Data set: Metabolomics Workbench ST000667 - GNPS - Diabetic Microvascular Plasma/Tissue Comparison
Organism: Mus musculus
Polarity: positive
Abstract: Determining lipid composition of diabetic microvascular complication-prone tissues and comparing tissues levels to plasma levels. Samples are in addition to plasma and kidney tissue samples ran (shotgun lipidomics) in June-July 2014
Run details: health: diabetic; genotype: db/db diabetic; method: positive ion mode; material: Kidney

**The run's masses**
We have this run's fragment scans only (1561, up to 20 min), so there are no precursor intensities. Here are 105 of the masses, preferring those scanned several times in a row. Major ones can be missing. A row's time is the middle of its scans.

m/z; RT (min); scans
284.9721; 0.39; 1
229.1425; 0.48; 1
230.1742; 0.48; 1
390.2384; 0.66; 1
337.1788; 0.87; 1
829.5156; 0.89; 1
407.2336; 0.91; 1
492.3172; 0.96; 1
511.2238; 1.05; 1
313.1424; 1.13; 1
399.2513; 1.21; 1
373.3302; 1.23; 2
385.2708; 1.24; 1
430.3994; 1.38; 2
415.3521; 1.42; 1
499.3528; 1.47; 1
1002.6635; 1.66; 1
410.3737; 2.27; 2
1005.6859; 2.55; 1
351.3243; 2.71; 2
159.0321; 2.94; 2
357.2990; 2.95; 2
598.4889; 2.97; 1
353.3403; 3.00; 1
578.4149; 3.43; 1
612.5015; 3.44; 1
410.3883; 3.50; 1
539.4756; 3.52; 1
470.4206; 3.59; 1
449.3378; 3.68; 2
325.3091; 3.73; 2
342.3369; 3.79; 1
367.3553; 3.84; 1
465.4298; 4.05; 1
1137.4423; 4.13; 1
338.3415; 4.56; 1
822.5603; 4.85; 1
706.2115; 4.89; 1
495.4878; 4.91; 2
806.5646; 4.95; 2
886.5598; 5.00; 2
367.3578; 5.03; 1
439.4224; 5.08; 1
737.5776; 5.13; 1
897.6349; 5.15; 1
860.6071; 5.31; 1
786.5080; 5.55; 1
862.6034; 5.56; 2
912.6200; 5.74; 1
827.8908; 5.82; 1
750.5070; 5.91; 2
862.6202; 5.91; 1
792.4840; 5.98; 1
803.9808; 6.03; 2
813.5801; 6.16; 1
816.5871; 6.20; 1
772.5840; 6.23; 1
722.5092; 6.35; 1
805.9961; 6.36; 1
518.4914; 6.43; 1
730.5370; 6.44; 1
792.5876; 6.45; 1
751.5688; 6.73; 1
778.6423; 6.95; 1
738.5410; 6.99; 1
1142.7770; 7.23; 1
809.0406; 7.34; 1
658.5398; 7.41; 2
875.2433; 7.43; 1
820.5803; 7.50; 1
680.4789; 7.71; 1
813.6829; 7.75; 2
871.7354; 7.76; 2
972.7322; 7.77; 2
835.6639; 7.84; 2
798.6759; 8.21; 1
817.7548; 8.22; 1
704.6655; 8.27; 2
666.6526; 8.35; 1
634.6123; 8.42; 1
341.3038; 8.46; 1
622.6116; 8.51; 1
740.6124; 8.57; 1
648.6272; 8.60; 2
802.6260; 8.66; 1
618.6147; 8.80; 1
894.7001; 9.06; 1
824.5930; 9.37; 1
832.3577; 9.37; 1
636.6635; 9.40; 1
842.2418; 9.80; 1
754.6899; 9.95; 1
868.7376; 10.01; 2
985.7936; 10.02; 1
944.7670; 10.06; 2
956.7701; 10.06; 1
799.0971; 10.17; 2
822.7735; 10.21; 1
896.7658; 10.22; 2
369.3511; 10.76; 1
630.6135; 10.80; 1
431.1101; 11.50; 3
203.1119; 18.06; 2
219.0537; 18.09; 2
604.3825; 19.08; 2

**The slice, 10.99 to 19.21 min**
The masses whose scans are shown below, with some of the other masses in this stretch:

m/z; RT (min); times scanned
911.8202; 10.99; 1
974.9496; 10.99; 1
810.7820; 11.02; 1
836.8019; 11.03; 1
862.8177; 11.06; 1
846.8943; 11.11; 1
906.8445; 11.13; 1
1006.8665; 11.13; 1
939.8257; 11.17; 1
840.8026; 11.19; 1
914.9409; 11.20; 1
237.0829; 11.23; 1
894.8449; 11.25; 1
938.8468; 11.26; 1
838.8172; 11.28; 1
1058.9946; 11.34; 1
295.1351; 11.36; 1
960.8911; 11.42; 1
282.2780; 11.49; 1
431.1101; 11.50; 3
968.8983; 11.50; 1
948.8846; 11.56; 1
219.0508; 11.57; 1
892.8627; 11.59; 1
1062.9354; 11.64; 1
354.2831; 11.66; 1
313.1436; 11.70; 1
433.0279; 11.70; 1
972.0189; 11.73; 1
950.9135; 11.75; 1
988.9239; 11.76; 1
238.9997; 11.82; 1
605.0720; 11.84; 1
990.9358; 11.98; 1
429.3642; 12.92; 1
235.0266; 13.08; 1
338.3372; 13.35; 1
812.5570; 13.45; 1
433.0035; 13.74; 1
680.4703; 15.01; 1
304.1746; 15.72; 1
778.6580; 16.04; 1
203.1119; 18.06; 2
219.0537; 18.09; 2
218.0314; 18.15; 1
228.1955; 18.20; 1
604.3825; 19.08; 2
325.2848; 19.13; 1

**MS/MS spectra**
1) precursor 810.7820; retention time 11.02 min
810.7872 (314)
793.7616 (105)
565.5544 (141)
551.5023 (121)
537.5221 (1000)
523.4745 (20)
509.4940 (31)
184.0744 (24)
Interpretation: Best ion formula, uncertain: C51H104NO5+.
Peak assignments:
- 810.7872 = C51H104NO5+ (precursor)
- 793.7616 = C51H101O5+
- 565.5544 = C37H73O3+
- 537.5221 = C35H69O3+

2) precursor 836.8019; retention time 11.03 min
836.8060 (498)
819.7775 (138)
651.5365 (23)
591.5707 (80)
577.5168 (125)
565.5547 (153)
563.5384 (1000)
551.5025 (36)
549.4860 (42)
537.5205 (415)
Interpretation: Best ion formula, uncertain: C53H106NO5+.
Peak assignments:
- 836.8060 = C53H106NO5+ (precursor)
- 819.7775 = C53H103O5+
- 591.5707 = C39H75O3+
- 565.5547 = C37H73O3+
- 563.5384 = C37H71O3+

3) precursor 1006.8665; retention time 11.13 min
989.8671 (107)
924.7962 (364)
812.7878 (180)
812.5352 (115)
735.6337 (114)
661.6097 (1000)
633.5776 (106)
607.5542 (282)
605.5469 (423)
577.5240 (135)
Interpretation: Best ion formula, uncertain: C63H117NNaO6+. This ion alone may not settle the call.
Peak assignments:
- 633.5776 = C39H78NaO4+
- 577.5240 = C37H69O4+

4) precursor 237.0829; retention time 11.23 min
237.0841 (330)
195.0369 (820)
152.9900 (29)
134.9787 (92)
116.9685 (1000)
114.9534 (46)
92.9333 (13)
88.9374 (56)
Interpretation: Reads as inorganic or metal-containing ion.

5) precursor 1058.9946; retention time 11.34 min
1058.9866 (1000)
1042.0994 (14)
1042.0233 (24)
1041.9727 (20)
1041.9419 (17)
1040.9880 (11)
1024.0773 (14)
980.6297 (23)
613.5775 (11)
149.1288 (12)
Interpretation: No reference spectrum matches. No confident formula. Precursor loses NH3 to 1041.9727, H2O to 1040.9880.

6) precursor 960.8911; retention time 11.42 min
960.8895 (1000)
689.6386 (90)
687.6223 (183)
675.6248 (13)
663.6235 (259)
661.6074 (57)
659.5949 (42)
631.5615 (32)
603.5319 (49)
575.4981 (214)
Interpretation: The ion is C61H118NO6+. A better scan would help confirm this.

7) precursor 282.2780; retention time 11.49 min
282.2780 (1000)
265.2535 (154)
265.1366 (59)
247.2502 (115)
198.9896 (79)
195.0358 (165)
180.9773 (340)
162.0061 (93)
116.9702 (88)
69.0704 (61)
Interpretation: Best ion formula, uncertain: C18H36NO+.

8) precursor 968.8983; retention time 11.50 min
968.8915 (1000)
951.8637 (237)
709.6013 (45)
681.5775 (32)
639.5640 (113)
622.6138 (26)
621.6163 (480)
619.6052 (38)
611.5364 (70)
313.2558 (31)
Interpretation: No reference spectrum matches. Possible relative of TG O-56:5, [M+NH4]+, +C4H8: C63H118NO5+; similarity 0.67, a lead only. No confident formula.

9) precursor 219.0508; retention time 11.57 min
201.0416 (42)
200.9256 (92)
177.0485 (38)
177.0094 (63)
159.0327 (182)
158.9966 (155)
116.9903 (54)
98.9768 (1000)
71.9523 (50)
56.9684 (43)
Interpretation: Reads as metal adduct ion.

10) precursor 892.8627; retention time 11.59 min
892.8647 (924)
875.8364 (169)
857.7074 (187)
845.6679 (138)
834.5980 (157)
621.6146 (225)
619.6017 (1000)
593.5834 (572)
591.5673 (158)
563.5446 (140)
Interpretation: Best ion formula, uncertain: C57H114NO5+.
Peak assignments:
- 892.8647 = C57H114NO5+ (precursor)
- 621.6146 = C41H81O3+
- 619.6017 = C41H79O3+
- 593.5834 = C39H77O3+
- 563.5446 = C37H71O3+

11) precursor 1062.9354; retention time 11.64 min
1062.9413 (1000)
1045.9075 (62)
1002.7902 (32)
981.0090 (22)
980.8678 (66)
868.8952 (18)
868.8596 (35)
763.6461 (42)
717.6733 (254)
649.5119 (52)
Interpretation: Best ion formula, uncertain: C69H124NO6+. Likely class: Glycerolipids.
Peak assignments:
- 1062.9413 = C69H124NO6+ (precursor)
- 980.8678 = C63H114NO6+
- 868.8596 = C62H110N+
- 763.6461 = C50H85NO4+•
- 717.6733 = C47H89O4+
- 649.5119 = C42H67NO4+•

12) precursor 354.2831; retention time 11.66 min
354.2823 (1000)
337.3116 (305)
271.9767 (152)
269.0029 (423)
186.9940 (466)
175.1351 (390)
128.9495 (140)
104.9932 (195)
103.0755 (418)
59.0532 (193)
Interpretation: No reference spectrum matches. No confident formula.

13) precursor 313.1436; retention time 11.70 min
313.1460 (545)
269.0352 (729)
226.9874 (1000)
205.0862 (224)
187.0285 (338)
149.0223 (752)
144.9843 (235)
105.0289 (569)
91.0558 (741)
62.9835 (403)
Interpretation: Likely formula C19H20O4 ([M+H]+, ion C19H21O4+). Much of the strong signal is not assigned to this ion.

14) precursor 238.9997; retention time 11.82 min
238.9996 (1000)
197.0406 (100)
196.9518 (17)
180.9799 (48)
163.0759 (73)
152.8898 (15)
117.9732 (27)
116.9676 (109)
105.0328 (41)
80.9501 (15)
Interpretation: Likely calcium adduct ion: CaC4H11N2O5S+.

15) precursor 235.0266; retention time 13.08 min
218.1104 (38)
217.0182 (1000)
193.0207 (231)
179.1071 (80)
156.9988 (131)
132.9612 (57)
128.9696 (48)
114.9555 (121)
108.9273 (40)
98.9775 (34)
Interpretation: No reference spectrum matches. Tentative formulas, best first: C8H11O6S+, score 0.10. Precursor loses H2O to 217.0182.

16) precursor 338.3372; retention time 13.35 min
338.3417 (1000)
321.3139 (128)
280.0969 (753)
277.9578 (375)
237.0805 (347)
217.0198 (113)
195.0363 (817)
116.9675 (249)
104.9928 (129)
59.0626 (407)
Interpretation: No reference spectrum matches. No confident formula. Precursor loses NH3 to 321.3139.

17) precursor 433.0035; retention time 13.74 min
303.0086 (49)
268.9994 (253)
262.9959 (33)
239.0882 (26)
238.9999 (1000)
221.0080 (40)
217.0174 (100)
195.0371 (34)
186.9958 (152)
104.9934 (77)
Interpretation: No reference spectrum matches. Tentative formulas, best first: C12H15KN2O11P+, score 0.33.

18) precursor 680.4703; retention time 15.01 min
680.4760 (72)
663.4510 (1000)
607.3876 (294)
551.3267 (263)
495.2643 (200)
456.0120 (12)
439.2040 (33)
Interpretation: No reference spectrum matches. Tentative formulas, best first: C35H70NO9S+, score 0.11.

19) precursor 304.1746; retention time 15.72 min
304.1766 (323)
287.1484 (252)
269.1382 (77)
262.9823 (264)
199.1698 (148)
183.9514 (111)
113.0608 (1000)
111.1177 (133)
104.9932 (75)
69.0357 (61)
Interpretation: Best ion formula, uncertain: C15H22N5O2+. The call may need more than this one scan.
Peak assignments:
- 304.1766 = C15H22N5O2+ (precursor)
- 269.1382 = C15H17N4O+
- 113.0608 = C6H9O2+
- 111.1177 = C8H15+
Ranked candidates for C15H21N5O2 [M+H]+:
- N=C(N)NCCCC1NC(=O)C(Cc2ccccc2)NC1=O, p=0.48
- other, p=0.52

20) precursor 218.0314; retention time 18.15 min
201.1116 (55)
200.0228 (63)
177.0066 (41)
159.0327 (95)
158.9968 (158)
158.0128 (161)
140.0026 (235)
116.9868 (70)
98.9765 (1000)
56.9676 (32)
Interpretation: Likely calcium adduct ion: CaC6H12NO5+.

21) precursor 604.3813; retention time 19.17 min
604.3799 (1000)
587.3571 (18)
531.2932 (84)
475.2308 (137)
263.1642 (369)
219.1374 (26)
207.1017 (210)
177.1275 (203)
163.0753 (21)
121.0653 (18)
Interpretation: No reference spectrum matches. Tentative formulas, best first: C34H54NO8+, score 0.48.

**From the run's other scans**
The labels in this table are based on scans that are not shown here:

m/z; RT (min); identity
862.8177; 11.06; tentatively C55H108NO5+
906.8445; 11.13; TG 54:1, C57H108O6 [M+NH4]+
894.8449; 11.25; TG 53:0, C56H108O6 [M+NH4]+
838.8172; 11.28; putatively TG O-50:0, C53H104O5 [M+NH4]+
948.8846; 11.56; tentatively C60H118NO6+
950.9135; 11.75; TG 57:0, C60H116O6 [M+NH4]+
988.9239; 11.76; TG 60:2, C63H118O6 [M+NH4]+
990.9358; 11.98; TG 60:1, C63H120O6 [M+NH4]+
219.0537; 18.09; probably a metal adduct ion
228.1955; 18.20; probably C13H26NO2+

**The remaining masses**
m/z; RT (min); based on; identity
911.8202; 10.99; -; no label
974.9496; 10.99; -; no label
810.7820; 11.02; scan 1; tentatively C51H104NO5+
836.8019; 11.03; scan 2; tentatively C53H106NO5+
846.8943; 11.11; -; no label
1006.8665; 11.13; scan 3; tentatively C63H117NNaO6+
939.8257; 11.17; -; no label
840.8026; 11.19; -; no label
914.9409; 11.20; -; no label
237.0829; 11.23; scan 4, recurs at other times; probably an inorganic or metal-containing ion (perhaps background, or a peak's tail)
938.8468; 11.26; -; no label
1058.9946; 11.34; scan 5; no label
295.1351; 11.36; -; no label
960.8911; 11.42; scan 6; probably C61H118NO6+
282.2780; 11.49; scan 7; tentatively C18H36NO+
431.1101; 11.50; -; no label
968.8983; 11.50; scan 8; no label
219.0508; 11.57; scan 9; probably a metal adduct ion
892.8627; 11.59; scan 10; tentatively C57H114NO5+
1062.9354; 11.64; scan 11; tentatively C69H124NO6+
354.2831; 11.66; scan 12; no label
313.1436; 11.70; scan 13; probably C19H20O4 [M+H]+ (the spectrum may be mixed)
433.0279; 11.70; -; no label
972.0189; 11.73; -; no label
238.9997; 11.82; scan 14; probably a calcium adduct ion
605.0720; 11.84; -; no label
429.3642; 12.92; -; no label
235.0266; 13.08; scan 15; no label
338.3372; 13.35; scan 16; no label
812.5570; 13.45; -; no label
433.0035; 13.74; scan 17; no label
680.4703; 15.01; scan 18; no label
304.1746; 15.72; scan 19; tentatively C15H22N5O2+
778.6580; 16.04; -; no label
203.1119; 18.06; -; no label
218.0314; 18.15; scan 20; probably a calcium adduct ion
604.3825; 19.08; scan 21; no label
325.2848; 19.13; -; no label